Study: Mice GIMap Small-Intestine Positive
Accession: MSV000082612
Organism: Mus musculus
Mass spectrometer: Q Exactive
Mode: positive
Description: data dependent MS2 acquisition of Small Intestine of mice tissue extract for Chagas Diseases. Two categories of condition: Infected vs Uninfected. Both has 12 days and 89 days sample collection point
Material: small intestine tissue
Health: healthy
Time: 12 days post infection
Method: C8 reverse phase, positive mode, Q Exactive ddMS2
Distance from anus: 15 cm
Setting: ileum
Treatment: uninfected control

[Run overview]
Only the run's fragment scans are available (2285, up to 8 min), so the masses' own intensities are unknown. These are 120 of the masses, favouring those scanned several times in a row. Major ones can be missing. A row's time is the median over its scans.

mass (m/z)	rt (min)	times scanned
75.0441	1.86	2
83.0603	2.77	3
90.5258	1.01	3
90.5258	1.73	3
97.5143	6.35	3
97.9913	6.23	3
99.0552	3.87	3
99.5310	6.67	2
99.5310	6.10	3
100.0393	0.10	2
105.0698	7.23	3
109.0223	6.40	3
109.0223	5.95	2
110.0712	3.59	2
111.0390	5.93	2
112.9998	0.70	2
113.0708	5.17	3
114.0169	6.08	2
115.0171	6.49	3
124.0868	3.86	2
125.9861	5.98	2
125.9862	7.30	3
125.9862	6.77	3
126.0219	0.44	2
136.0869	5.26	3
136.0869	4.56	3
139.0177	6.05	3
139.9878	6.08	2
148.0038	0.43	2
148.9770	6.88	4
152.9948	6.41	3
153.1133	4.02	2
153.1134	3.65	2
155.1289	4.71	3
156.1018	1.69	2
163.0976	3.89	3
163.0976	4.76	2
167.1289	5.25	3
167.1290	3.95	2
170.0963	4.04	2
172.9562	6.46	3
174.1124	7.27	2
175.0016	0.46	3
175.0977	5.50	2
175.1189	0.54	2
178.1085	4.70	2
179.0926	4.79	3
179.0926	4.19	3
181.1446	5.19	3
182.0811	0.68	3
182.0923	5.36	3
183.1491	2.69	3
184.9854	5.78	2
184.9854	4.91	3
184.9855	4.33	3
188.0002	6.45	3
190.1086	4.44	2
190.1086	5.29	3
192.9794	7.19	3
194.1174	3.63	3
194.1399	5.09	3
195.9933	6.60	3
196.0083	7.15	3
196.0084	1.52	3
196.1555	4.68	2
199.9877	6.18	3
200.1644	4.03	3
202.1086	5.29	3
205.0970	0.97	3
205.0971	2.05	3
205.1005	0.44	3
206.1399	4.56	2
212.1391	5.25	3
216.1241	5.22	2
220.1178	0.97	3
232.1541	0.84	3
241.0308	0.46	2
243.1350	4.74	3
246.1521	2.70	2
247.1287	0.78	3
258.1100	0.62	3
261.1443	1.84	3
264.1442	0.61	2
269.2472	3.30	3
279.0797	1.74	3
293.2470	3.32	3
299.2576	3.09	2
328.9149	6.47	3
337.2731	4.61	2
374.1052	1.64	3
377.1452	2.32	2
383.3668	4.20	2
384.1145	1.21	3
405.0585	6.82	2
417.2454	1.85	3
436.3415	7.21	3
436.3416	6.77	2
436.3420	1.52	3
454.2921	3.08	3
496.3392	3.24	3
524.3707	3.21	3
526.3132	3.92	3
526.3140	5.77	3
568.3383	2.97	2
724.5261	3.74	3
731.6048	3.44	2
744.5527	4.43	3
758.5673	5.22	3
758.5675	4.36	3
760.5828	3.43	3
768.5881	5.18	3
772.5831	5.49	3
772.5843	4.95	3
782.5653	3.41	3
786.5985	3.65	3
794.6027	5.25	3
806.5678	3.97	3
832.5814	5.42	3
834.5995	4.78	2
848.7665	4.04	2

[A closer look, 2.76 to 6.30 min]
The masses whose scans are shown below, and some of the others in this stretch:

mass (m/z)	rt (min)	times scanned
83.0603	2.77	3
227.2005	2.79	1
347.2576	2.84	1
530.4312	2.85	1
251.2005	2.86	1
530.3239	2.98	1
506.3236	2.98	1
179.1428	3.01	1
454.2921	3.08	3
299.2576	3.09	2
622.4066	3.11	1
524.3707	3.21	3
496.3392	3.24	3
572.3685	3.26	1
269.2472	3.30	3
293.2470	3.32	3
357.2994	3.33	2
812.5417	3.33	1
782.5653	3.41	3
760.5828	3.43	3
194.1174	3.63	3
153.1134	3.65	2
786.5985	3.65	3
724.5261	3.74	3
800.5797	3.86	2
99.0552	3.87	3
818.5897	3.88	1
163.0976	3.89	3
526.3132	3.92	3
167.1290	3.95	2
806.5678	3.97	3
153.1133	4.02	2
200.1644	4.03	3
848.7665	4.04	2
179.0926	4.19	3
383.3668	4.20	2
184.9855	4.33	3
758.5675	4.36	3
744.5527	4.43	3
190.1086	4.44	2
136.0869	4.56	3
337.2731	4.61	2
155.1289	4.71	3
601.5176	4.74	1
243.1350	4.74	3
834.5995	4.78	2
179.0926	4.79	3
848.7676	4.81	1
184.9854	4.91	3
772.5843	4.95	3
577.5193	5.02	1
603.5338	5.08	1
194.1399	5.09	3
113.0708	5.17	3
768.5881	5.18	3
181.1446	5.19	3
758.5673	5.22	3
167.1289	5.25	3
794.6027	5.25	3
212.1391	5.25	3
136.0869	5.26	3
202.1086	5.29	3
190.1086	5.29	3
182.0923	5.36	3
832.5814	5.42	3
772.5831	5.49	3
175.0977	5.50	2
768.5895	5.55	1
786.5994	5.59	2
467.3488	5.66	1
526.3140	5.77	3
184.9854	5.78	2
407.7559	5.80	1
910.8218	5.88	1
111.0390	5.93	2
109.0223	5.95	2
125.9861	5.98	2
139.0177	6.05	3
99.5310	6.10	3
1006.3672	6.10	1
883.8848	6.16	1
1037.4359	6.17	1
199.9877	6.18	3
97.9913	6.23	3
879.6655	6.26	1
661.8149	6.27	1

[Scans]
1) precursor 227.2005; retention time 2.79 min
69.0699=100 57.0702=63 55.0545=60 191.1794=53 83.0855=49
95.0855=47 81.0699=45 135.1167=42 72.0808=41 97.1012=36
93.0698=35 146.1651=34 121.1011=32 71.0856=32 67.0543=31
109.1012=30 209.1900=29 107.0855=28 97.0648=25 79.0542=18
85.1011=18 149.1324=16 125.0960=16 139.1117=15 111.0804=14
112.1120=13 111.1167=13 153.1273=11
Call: Composition C14H27O2+; not identified further. Confidence 1.00.
Peak formulas, by exact mass:
m/z 209.1900 C14H25O+
m/z 191.1794 C14H23+
m/z 153.1273 C10H17O+
m/z 149.1324 C11H17+
m/z 139.1117 C9H15O+
m/z 125.0960 C8H13O+
m/z 121.1011 C9H13+
m/z 111.1167 C8H15+
m/z 111.0804 C7H11O+
m/z 109.1012 C8H13+
m/z 107.0855 C8H11+
m/z 97.1012 C7H13+
m/z 97.0648 C6H9O+
m/z 95.0855 C7H11+
m/z 93.0698 C7H9+
m/z 85.1011 C6H13+
m/z 83.0855 C6H11+
m/z 81.0699 C6H9+
m/z 79.0542 C6H7+
m/z 71.0856 C5H11+
m/z 69.0699 C5H9+
m/z 67.0543 C5H7+
m/z 57.0702 C4H9+
m/z 55.0545 C4H7+

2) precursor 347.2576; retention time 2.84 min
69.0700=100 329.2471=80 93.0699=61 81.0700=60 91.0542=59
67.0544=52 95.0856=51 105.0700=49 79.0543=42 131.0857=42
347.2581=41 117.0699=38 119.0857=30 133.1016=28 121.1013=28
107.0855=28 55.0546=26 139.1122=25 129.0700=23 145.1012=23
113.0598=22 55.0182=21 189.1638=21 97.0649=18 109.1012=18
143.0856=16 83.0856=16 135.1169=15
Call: Composition C22H35O3+; not identified further. Confidence 1.00.
Peak formulas, by exact mass:
m/z 347.2581 C22H35O3+ (precursor)
m/z 329.2471 C22H33O2+
m/z 189.1638 C14H21+
m/z 145.1012 C11H13+
m/z 143.0856 C11H11+
m/z 139.1122 C9H15O+
m/z 135.1169 C10H15+
m/z 133.1016 C10H13+
m/z 131.0857 C10H11+
m/z 129.0700 C10H9+
m/z 121.1013 C9H13+
m/z 119.0857 C9H11+
m/z 117.0699 C9H9+
m/z 113.0598 C6H9O2+
m/z 109.1012 C8H13+
m/z 107.0855 C8H11+
m/z 105.0700 C8H9+
m/z 97.0649 C6H9O+
m/z 95.0856 C7H11+
m/z 93.0699 C7H9+
m/z 91.0542 C7H7+
m/z 83.0856 C6H11+
m/z 81.0700 C6H9+
m/z 79.0543 C6H7+
m/z 69.0700 C5H9+
m/z 67.0544 C5H7+
m/z 55.0546 C4H7+
m/z 55.0182 C3H3O+

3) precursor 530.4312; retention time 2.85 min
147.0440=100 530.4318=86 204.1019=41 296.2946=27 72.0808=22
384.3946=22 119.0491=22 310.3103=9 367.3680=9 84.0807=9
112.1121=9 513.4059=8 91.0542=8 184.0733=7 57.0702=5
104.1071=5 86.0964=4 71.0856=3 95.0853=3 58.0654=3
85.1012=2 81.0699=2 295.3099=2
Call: C32H56N3O3+; most likely C32H55N3O3 as [M+H]+. No structure assigned. Confidence 0.94.
Candidates for C32H55N3O3 [M+H]+, with the chance of each:
CCCCCCCCCCCCCCCC(=O)NCCCCN(CCCN)C(=O)C=Cc1ccc(O)cc1 (in silico) (0.12)
something else (0.88)
Peak formulas, by exact mass:
m/z 530.4318 C32H56N3O3+ (precursor)
m/z 513.4059 C32H53N2O3+
m/z 384.3946 C23H50N3O+
m/z 367.3680 C23H47N2O+
m/z 310.3103 C20H40NO+
m/z 296.2946 C19H38NO+
m/z 204.1019 C12H14NO2+
m/z 147.0440 C9H7O2+
m/z 119.0491 C8H7O+
m/z 112.1121 C7H14N+
m/z 104.1071 C5H14NO+
m/z 91.0542 C7H7+
m/z 84.0807 C5H10N+
m/z 72.0808 C4H10N+
m/z 57.0702 C4H9+

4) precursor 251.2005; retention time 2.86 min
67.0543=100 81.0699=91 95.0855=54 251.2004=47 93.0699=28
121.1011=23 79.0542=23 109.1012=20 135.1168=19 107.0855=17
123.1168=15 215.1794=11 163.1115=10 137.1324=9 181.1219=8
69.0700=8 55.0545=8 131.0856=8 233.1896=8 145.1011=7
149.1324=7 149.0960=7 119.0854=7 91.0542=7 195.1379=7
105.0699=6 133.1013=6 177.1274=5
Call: Composition C16H27O2+; not identified further. Confidence 1.00.
Peak formulas, by exact mass:
m/z 251.2004 C16H27O2+ (precursor)
m/z 233.1896 C16H25O+
m/z 215.1794 C16H23+
m/z 195.1379 C12H19O2+
m/z 181.1219 C11H17O2+
m/z 177.1274 C12H17O+
m/z 163.1115 C11H15O+
m/z 149.1324 C11H17+
m/z 149.0960 C10H13O+
m/z 137.1324 C10H17+
m/z 135.1168 C10H15+
m/z 133.1013 C10H13+
m/z 131.0856 C10H11+
m/z 123.1168 C9H15+
m/z 121.1011 C9H13+
m/z 119.0854 C9H11+
m/z 109.1012 C8H13+
m/z 107.0855 C8H11+
m/z 105.0699 C8H9+
m/z 95.0855 C7H11+
m/z 93.0699 C7H9+
m/z 91.0542 C7H7+
m/z 81.0699 C6H9+
m/z 79.0542 C6H7+
m/z 69.0700 C5H9+
m/z 67.0543 C5H7+
m/z 55.0545 C4H7+

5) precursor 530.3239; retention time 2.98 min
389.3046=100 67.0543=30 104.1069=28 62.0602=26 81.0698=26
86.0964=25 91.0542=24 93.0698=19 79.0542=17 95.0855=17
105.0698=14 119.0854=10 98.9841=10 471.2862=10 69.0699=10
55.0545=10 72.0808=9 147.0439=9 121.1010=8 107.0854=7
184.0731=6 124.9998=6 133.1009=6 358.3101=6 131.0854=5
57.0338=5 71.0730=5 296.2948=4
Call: Composition C27H49NO7P+; not identified further. Confidence 1.00. Class: Glycerophospholipids.
Peak formulas, by exact mass:
m/z 471.2862 C25H44O6P+
m/z 389.3046 C25H41O3+
m/z 358.3101 C24H40NO+
m/z 296.2948 C19H38NO+
m/z 184.0731 C5H15NO4P+
m/z 147.0439 C9H7O2+
m/z 133.1009 C10H13+
m/z 131.0854 C10H11+
m/z 124.9998 C2H6O4P+
m/z 121.1010 C9H13+
m/z 119.0854 C9H11+
m/z 107.0854 C8H11+
m/z 105.0698 C8H9+
m/z 104.1069 C5H14NO+
m/z 98.9841 H4O4P+
m/z 95.0855 C7H11+
m/z 93.0698 C7H9+
m/z 91.0542 C7H7+
m/z 86.0964 C5H12N+
m/z 81.0698 C6H9+
m/z 79.0542 C6H7+
m/z 72.0808 C4H10N+
m/z 69.0699 C5H9+
m/z 67.0543 C5H7+
m/z 62.0602 C2H8NO+
m/z 57.0338 C3H5O+
m/z 55.0545 C4H7+

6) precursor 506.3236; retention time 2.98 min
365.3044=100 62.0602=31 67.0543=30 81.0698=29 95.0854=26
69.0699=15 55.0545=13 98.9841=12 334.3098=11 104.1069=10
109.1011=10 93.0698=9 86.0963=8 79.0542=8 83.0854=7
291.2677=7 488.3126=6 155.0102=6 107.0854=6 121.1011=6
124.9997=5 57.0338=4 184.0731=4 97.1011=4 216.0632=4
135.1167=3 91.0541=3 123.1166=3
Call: lysophosphatidylethanolamine; LPE 20:2; C25H48NO7P; [M+H]+.
Peak formulas, by exact mass:
m/z 488.3126 C25H47NO6P+
m/z 365.3044 C23H41O3+
m/z 334.3098 C22H40NO+
m/z 291.2677 C20H35O+
m/z 155.0102 C3H8O5P+
m/z 121.1011 C9H13+
m/z 109.1011 C8H13+
m/z 107.0854 C8H11+
m/z 98.9841 H4O4P+
m/z 95.0854 C7H11+
m/z 93.0698 C7H9+
m/z 83.0854 C6H11+
m/z 81.0698 C6H9+
m/z 79.0542 C6H7+
m/z 69.0699 C5H9+
m/z 67.0543 C5H7+
m/z 62.0602 C2H8NO+
m/z 55.0545 C4H7+

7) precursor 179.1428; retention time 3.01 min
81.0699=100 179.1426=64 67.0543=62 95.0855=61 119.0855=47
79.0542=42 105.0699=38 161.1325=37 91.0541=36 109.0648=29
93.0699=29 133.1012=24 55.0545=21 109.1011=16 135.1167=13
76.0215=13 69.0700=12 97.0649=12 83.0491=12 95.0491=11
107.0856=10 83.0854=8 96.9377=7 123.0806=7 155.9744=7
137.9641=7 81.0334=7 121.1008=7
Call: Composition C12H19O+; not identified further. Confidence 1.00.
Peak formulas, by exact mass:
m/z 179.1426 C12H19O+ (precursor)
m/z 161.1325 C12H17+
m/z 135.1167 C10H15+
m/z 133.1012 C10H13+
m/z 123.0806 C8H11O+
m/z 121.1008 C9H13+
m/z 119.0855 C9H11+
m/z 109.1011 C8H13+
m/z 109.0648 C7H9O+
m/z 107.0856 C8H11+
m/z 105.0699 C8H9+
m/z 97.0649 C6H9O+
m/z 95.0855 C7H11+
m/z 95.0491 C6H7O+
m/z 93.0699 C7H9+
m/z 91.0541 C7H7+
m/z 83.0854 C6H11+
m/z 83.0491 C5H7O+
m/z 81.0699 C6H9+
m/z 81.0334 C5H5O+
m/z 79.0542 C6H7+
m/z 69.0700 C5H9+
m/z 67.0543 C5H7+
m/z 55.0545 C4H7+

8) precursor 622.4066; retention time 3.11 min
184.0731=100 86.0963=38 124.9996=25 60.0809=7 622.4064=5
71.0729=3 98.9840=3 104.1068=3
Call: C31H61NO9P+; most likely C31H61NO9P as [M]+. No structure assigned. Confidence 0.96.
Peak formulas, by exact mass:
m/z 622.4064 C31H61NO9P+ (precursor)
m/z 184.0731 C5H15NO4P+
m/z 124.9996 C2H6O4P+
m/z 86.0963 C5H12N+
m/z 60.0809 C3H10N+

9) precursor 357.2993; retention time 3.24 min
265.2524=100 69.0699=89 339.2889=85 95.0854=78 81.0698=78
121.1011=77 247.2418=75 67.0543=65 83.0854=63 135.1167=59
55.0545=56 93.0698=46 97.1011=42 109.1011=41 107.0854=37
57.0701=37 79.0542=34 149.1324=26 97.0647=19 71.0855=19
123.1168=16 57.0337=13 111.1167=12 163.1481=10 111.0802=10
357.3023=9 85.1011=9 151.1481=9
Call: Lipid MG 18:1 (C21H40O4, [M+H]+); chains and positions are not fixed. Confidence 0.98.
Peak formulas, by exact mass:
m/z 357.3023 C21H41O4+ (precursor)
m/z 339.2889 C21H39O3+
m/z 265.2524 C18H33O+
m/z 247.2418 C18H31+
m/z 163.1481 C12H19+
m/z 151.1481 C11H19+
m/z 149.1324 C11H17+
m/z 135.1167 C10H15+
m/z 123.1168 C9H15+
m/z 121.1011 C9H13+
m/z 111.1167 C8H15+
m/z 111.0802 C7H11O+
m/z 109.1011 C8H13+
m/z 107.0854 C8H11+
m/z 97.1011 C7H13+
m/z 97.0647 C6H9O+
m/z 95.0854 C7H11+
m/z 93.0698 C7H9+
m/z 85.1011 C6H13+
m/z 83.0854 C6H11+
m/z 81.0698 C6H9+
m/z 79.0542 C6H7+
m/z 71.0855 C5H11+
m/z 69.0699 C5H9+
m/z 67.0543 C5H7+
m/z 57.0701 C4H9+
m/z 57.0337 C3H5O+
m/z 55.0545 C4H7+

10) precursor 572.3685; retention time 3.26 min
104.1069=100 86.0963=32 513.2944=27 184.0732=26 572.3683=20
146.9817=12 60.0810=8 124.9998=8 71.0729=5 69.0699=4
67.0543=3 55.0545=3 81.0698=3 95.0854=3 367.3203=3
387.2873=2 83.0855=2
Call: Lipid LPC 22:4 (C30H54NO7P, [M+H]+); chains and positions are not fixed. Confidence 0.93.
Peak formulas, by exact mass:
m/z 572.3683 C30H55NO7P+ (precursor)
m/z 184.0732 C5H15NO4P+
m/z 124.9998 C2H6O4P+
m/z 104.1069 C5H14NO+
m/z 86.0963 C5H12N+
m/z 60.0810 C3H10N+

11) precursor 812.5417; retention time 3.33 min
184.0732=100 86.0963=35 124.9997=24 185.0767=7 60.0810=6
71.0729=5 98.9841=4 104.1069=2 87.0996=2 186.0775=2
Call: Composition C44H79NO10P+; not identified further. Confidence 0.97.
Peak formulas, by exact mass:
m/z 184.0732 C5H15NO4P+
m/z 124.9997 C2H6O4P+
m/z 98.9841 H4O4P+
m/z 86.0963 C5H12N+
m/z 60.0810 C3H10N+

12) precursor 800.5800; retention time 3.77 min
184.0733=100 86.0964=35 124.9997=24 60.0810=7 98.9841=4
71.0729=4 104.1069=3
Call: Best ion formula, uncertain: C44H83NO9P+. Confidence 0.88.
Peak formulas, by exact mass:
m/z 184.0733 C5H15NO4P+
m/z 124.9997 C2H6O4P+
m/z 98.9841 H4O4P+
m/z 86.0964 C5H12N+
m/z 60.0810 C3H10N+

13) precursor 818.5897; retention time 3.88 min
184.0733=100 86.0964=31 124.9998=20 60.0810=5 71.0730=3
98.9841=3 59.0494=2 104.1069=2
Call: A weak lead: PC 36:2;O2, C44H84NO10P, [M+H]+. Confidence 0.68.
Peak formulas, by exact mass:
m/z 184.0733 C5H15NO4P+
m/z 124.9998 C2H6O4P+
m/z 86.0964 C5H12N+
m/z 60.0810 C3H10N+

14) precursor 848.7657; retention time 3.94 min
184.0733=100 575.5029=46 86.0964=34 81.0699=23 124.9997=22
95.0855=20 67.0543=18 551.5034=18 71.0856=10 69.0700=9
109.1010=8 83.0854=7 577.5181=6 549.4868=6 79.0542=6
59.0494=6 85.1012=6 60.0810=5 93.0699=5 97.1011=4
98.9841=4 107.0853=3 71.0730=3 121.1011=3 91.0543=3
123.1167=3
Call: The ion is best explained as C53H102NO6+.
Peak formulas, by exact mass:
m/z 577.5181 C37H69O4+
m/z 575.5029 C37H67O4+
m/z 551.5034 C35H67O4+
m/z 549.4868 C35H65O4+
m/z 109.1010 C8H13+
m/z 97.1011 C7H13+
m/z 95.0855 C7H11+
m/z 93.0699 C7H9+
m/z 86.0964 C5H12N+
m/z 85.1012 C6H13+
m/z 83.0854 C6H11+
m/z 81.0699 C6H9+
m/z 79.0542 C6H7+
m/z 71.0856 C5H11+
m/z 69.0700 C5H9+
m/z 67.0543 C5H7+
m/z 60.0810 C3H10N+
m/z 59.0494 C3H7O+

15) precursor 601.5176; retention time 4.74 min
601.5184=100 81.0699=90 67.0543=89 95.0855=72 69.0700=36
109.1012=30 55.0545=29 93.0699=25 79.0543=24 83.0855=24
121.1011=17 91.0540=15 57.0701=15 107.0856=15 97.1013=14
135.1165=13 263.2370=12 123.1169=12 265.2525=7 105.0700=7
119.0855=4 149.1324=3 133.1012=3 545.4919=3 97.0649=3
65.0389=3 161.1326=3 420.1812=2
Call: C39H69O4+; most likely C39H70O5 as [M+H-H2O]+. No structure assigned. Confidence 0.91.
Peak formulas, by exact mass:
m/z 601.5184 C39H69O4+ (precursor)
m/z 265.2525 C18H33O+
m/z 263.2370 C18H31O+
m/z 135.1165 C10H15+
m/z 123.1169 C9H15+
m/z 121.1011 C9H13+
m/z 119.0855 C9H11+
m/z 109.1012 C8H13+
m/z 107.0856 C8H11+
m/z 105.0700 C8H9+
m/z 97.1013 C7H13+
m/z 95.0855 C7H11+
m/z 93.0699 C7H9+
m/z 91.0540 C7H7+
m/z 83.0855 C6H11+
m/z 81.0699 C6H9+
m/z 79.0543 C6H7+
m/z 69.0700 C5H9+
m/z 67.0543 C5H7+
m/z 57.0701 C4H9+
m/z 55.0545 C4H7+

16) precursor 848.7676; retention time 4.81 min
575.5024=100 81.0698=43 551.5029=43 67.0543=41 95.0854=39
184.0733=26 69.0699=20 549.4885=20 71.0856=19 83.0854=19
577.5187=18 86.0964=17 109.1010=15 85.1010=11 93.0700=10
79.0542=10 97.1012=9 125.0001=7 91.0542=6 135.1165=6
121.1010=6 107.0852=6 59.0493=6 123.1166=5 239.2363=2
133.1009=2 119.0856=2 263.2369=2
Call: Composition C53H102NO6+; not identified further. Confidence 1.00.
Peak formulas, by exact mass:
m/z 577.5187 C37H69O4+
m/z 575.5024 C37H67O4+
m/z 551.5029 C35H67O4+
m/z 549.4885 C35H65O4+
m/z 135.1165 C10H15+
m/z 123.1166 C9H15+
m/z 121.1010 C9H13+
m/z 109.1010 C8H13+
m/z 107.0852 C8H11+
m/z 97.1012 C7H13+
m/z 95.0854 C7H11+
m/z 93.0700 C7H9+
m/z 91.0542 C7H7+
m/z 85.1010 C6H13+
m/z 83.0854 C6H11+
m/z 81.0698 C6H9+
m/z 79.0542 C6H7+
m/z 71.0856 C5H11+
m/z 69.0699 C5H9+
m/z 67.0543 C5H7+
m/z 59.0493 C3H7O+

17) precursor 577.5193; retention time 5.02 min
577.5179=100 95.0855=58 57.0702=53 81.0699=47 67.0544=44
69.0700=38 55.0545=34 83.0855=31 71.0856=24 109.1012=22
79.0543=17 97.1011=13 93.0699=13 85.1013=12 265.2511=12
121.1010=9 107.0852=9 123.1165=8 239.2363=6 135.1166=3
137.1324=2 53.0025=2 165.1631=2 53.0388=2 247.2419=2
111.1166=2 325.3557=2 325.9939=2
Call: Composition C37H69O4+; not identified further. Confidence 1.00.
Peak formulas, by exact mass:
m/z 577.5179 C37H69O4+ (precursor)
m/z 239.2363 C16H31O+
m/z 135.1166 C10H15+
m/z 123.1165 C9H15+
m/z 121.1010 C9H13+
m/z 109.1012 C8H13+
m/z 107.0852 C8H11+
m/z 97.1011 C7H13+
m/z 95.0855 C7H11+
m/z 93.0699 C7H9+
m/z 85.1013 C6H13+
m/z 83.0855 C6H11+
m/z 81.0699 C6H9+
m/z 79.0543 C6H7+
m/z 71.0856 C5H11+
m/z 69.0700 C5H9+
m/z 67.0544 C5H7+
m/z 57.0702 C4H9+
m/z 55.0545 C4H7+

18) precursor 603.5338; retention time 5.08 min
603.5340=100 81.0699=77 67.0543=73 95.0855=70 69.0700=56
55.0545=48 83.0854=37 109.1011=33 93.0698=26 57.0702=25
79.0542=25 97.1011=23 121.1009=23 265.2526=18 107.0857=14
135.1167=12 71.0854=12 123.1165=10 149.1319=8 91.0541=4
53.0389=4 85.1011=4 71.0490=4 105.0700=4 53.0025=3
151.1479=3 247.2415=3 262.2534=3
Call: Composition C39H71O4+; not identified further. Confidence 1.00. Class: Glycerolipids.
Peak formulas, by exact mass:
m/z 603.5340 C39H71O4+ (precursor)
m/z 265.2526 C18H33O+
m/z 149.1319 C11H17+
m/z 135.1167 C10H15+
m/z 123.1165 C9H15+
m/z 121.1009 C9H13+
m/z 109.1011 C8H13+
m/z 107.0857 C8H11+
m/z 105.0700 C8H9+
m/z 97.1011 C7H13+
m/z 95.0855 C7H11+
m/z 93.0698 C7H9+
m/z 91.0541 C7H7+
m/z 85.1011 C6H13+
m/z 83.0854 C6H11+
m/z 81.0699 C6H9+
m/z 79.0542 C6H7+
m/z 71.0854 C5H11+
m/z 71.0490 C4H7O+
m/z 69.0700 C5H9+
m/z 67.0543 C5H7+
m/z 57.0702 C4H9+
m/z 55.0545 C4H7+
m/z 53.0389 C4H5+
m/z 53.0025 C3HO+

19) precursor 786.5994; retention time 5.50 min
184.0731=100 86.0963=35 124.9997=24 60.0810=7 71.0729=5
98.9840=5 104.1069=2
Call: Lipid: PC 36:2 (C44H84NO8P, [M+H]+). Sum composition; the individual chains are not resolved.
Peak formulas, by exact mass:
m/z 184.0731 C5H15NO4P+
m/z 124.9997 C2H6O4P+
m/z 98.9840 H4O4P+
m/z 86.0963 C5H12N+
m/z 60.0810 C3H10N+

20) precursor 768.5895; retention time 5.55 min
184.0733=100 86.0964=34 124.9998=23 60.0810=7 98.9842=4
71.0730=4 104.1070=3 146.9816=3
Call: Appears at about the same time as scan 19, and together they fit one molecule, C44H84NO8P, as [M+H]+ there and [M+H-H2O]+ here. So this ion is probably C44H83NO7P+.
Peak formulas, by exact mass:
m/z 184.0733 C5H15NO4P+
m/z 124.9998 C2H6O4P+
m/z 98.9842 H4O4P+
m/z 86.0964 C5H12N+
m/z 60.0810 C3H10N+

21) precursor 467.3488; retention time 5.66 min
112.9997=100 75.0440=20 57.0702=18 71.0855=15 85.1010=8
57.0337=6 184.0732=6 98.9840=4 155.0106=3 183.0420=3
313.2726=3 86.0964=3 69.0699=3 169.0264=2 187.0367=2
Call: C24H52O6P+; most likely C24H51O6P as [M+H]+. No structure assigned. Confidence 0.93.
Candidates for C24H51O6P [M+H]+, with the chance of each:
CCCCCCCCCCCCCCCCCCCCOCC(O)COP(=O)(O)OC (in silico) (0.16)
COP(=O)(O)OCC(O)COCCC(C)CCCC(C)CCCC(C)CCCC(C)C (in silico) (0.06)
something else (0.78)
Peak formulas, by exact mass:
m/z 112.9997 CH6O4P+
m/z 98.9840 H4O4P+
m/z 85.1010 C6H13+
m/z 75.0440 C3H7O2+
m/z 71.0855 C5H11+
m/z 57.0702 C4H9+
m/z 57.0337 C3H5O+

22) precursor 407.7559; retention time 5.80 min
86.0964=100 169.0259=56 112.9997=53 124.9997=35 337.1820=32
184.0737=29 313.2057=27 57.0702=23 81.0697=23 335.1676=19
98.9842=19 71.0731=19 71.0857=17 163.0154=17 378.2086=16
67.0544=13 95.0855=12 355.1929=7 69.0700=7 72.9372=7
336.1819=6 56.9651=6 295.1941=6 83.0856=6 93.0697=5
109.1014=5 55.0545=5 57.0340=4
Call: Small ions: 95.0855 C7H11+, 93.0697 C7H9+, 86.0964 C5H12N+, 83.0856 C6H11+, 81.0697 C6H9+, 71.0857 C5H11+, 69.0700 C5H9+, 67.0544 C5H7+, 57.0702 C4H9+.

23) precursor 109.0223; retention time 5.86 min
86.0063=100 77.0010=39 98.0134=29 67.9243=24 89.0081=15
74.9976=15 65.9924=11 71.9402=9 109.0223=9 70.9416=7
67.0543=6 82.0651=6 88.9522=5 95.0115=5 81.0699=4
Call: No annotation.

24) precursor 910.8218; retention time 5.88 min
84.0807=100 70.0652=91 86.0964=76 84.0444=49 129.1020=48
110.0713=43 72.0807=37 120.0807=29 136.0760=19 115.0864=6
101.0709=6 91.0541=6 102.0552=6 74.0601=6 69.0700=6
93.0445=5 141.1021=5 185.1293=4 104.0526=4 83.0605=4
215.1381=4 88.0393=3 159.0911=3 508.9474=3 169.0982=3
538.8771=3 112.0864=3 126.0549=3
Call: Small ions: 141.1021 C7H13N2O+, 136.0760 C8H10NO+, 129.1020 C6H13N2O+, 120.0807 C8H10N+, 115.0864 C5H11N2O+, 110.0713 C5H8N3+, 102.0552 C4H8NO2+, 101.0709 C4H9N2O+, 93.0445 C5H5N2+, 91.0541 C7H7+, 86.0964 C5H12N+, 84.0807 C5H10N+, 84.0444 C4H6NO+, 74.0601 C3H8NO+, 72.0807 C4H10N+, 70.0652 C4H8N+, 69.0700 C5H9+. Often a marker: 136.0760 (tyrosine immonium), 120.0807 (phenylalanine immonium), 110.0713 (histidine immonium); isomers are possible.

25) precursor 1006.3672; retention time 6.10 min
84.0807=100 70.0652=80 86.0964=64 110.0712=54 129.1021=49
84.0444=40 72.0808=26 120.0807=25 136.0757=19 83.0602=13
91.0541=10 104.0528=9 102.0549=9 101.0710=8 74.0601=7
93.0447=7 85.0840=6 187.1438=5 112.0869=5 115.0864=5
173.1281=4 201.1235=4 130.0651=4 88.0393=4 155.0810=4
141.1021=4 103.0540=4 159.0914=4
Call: Small ions: 136.0757 C8H10NO+, 129.1021 C6H13N2O+, 120.0807 C8H10N+, 112.0869 C5H10N3+, 110.0712 C5H8N3+, 102.0549 C4H8NO2+, 101.0710 C4H9N2O+, 93.0447 C5H5N2+, 91.0541 C7H7+, 86.0964 C5H12N+, 84.0807 C5H10N+, 84.0444 C4H6NO+, 83.0602 C4H7N2+, 74.0601 C3H8NO+, 72.0808 C4H10N+, 70.0652 C4H8N+. Often a marker: 136.0757 (tyrosine immonium), 120.0807 (phenylalanine immonium), 110.0712 (histidine immonium); isomers are possible.

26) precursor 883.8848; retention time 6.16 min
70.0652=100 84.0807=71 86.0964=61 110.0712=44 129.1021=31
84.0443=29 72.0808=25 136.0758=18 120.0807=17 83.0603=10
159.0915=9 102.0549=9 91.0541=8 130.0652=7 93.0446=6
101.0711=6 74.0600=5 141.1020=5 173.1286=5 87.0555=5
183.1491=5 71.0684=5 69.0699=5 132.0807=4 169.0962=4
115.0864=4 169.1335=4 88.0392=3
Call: Small ions: 173.1286 C8H17N2O2+, 159.0915 C10H11N2+, 141.1020 C7H13N2O+, 136.0758 C8H10NO+, 130.0652 C9H8N+, 129.1021 C6H13N2O+, 120.0807 C8H10N+, 110.0712 C5H8N3+, 102.0549 C4H8NO2+, 101.0711 C4H9N2O+, 93.0446 C5H5N2+, 91.0541 C7H7+, 87.0555 C3H7N2O+, 86.0964 C5H12N+, 84.0807 C5H10N+, 84.0443 C4H6NO+, 83.0603 C4H7N2+, 74.0600 C3H8NO+, 72.0808 C4H10N+, 70.0652 C4H8N+. Often a marker: 136.0758 (tyrosine immonium), 120.0807 (phenylalanine immonium), 110.0712 (histidine immonium); isomers are possible.

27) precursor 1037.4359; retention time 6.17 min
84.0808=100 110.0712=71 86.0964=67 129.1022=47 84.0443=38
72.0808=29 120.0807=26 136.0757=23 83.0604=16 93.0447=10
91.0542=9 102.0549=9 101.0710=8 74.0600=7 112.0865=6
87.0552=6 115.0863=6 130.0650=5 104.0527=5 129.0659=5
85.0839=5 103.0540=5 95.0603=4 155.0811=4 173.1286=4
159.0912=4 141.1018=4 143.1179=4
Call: Small ions: 136.0757 C8H10NO+, 130.0650 C9H8N+, 129.1022 C6H13N2O+, 129.0659 C5H9N2O2+, 120.0807 C8H10N+, 115.0863 C5H11N2O+, 112.0865 C5H10N3+, 110.0712 C5H8N3+, 102.0549 C4H8NO2+, 101.0710 C4H9N2O+, 93.0447 C5H5N2+, 91.0542 C7H7+, 87.0552 C3H7N2O+, 86.0964 C5H12N+, 84.0808 C5H10N+, 84.0443 C4H6NO+, 83.0604 C4H7N2+, 74.0600 C3H8NO+, 72.0808 C4H10N+. Often a marker: 136.0757 (tyrosine immonium), 120.0807 (phenylalanine immonium), 110.0712 (histidine immonium); isomers are possible.

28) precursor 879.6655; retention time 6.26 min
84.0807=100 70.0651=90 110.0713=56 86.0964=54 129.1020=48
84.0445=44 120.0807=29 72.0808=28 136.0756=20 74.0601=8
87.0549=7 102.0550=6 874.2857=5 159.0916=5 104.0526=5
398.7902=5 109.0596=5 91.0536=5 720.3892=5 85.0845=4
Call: Small ions: 159.0916 C10H11N2+, 136.0756 C8H10NO+, 129.1020 C6H13N2O+, 120.0807 C8H10N+, 110.0713 C5H8N3+, 102.0550 C4H8NO2+, 87.0549 C3H7N2O+, 86.0964 C5H12N+, 84.0807 C5H10N+, 84.0445 C4H6NO+, 74.0601 C3H8NO+, 72.0808 C4H10N+, 70.0651 C4H8N+. Often a marker: 136.0756 (tyrosine immonium), 120.0807 (phenylalanine immonium), 110.0713 (histidine immonium); isomers are possible.

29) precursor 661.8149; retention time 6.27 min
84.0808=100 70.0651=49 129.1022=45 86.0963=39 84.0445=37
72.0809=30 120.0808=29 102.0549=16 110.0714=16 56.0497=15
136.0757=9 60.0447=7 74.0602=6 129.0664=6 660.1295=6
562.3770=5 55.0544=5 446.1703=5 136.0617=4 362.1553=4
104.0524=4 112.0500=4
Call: Small ions: 136.0757 C8H10NO+, 129.1022 C6H13N2O+, 129.0664 C5H9N2O2+, 120.0808 C8H10N+, 110.0714 C5H8N3+, 102.0549 C4H8NO2+, 86.0963 C5H12N+, 84.0808 C5H10N+, 84.0445 C4H6NO+, 74.0602 C3H8NO+, 72.0809 C4H10N+, 70.0651 C4H8N+, 60.0447 C2H6NO+, 56.0497 C3H6N+, 55.0544 C4H7+. Often a marker: 120.0808 (phenylalanine immonium), 110.0714 (histidine immonium), 86.0963 (leucine or isoleucine immonium); isomers are possible.

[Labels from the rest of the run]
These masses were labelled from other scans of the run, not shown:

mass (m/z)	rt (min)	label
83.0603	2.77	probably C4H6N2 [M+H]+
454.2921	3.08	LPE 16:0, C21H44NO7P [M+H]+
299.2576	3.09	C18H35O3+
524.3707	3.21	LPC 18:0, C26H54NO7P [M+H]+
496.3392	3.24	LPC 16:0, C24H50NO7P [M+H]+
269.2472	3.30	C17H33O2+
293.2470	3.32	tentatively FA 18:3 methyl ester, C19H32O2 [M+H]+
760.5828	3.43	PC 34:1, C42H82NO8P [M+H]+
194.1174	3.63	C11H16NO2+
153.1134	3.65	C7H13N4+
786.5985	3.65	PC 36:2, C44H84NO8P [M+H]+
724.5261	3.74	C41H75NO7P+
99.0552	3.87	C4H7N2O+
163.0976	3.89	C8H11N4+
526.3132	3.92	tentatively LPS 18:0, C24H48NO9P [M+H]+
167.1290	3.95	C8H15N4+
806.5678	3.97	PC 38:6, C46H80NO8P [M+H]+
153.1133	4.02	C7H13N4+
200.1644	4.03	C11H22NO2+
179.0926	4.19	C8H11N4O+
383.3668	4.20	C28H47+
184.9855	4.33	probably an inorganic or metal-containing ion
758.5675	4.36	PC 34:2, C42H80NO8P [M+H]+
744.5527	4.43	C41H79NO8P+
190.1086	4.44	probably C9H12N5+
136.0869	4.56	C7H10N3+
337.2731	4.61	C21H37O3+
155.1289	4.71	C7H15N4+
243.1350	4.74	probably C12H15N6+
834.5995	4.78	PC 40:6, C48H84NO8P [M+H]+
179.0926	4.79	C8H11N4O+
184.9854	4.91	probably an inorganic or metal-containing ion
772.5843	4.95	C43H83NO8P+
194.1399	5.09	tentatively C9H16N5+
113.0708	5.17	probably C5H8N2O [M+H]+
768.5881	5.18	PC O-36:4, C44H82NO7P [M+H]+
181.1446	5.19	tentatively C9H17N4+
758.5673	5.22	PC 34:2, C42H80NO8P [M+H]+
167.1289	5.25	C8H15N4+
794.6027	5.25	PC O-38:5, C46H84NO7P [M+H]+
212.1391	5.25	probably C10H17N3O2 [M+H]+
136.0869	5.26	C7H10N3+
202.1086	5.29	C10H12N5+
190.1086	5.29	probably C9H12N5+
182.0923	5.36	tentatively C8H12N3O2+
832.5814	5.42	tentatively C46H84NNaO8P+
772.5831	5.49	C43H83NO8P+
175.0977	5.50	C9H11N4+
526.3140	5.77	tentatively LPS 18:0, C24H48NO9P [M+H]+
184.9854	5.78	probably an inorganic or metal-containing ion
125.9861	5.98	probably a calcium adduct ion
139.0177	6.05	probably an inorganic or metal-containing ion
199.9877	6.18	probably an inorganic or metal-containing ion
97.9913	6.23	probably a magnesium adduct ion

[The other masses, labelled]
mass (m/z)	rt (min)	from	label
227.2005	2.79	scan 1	C14H27O2+
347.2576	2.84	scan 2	C22H35O3+
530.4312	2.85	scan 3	probably C32H55N3O3 [M+H]+
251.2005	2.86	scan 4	C16H27O2+
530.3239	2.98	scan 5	C27H49NO7P+
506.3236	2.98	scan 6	LPE 20:2, C25H48NO7P [M+H]+
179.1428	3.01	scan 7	C12H19O+
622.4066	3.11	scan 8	probably C31H61NO9P [M]+
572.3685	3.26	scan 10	LPC 22:4, C30H54NO7P [M+H]+
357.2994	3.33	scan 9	MG 18:1, C21H40O4 [M+H]+
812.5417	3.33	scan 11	C44H79NO10P+
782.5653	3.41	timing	probably [M+Na]+ of the molecule that gives 760.5828 (PC 34:1)
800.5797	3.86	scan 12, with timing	probably [M+H-H2O]+ of the molecule that gives 818.5897 (tentatively PC 36:2;O2)
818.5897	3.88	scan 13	tentatively PC 36:2;O2, C44H84NO10P [M+H]+
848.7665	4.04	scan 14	C53H102NO6+
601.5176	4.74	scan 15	probably C39H70O5 [M+H-H2O]+
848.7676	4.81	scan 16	C53H102NO6+
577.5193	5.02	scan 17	C37H69O4+
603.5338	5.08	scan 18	C39H71O4+
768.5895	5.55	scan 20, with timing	probably [M+H-H2O]+ of the molecule that gives 786.5994 (PC 36:2)
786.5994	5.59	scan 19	PC 36:2, C44H84NO8P [M+H]+
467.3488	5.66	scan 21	probably C24H51O6P [M+H]+
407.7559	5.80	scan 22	unknown
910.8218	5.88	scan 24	unknown
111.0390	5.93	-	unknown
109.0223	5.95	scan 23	unknown
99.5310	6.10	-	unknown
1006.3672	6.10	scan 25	unknown
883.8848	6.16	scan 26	unknown
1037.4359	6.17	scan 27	unknown
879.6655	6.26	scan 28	unknown
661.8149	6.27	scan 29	unknown

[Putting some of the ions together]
- At 3.43 min, 2 masses probably come from one molecule, PC 34:1 (C42H82NO8P): 760.5828 [M+H]+ and 782.5653 [M+Na]+.
- At 3.88 min, 2 masses probably come from one molecule, tentatively PC 36:2;O2 (C44H84NO10P): 818.5897 [M+H]+ and 800.5797 [M+H-H2O]+.
- At 5.59 min, 2 masses probably come from one molecule, PC 36:2 (C44H84NO8P): 786.5994 [M+H]+ and 768.5895 [M+H-H2O]+.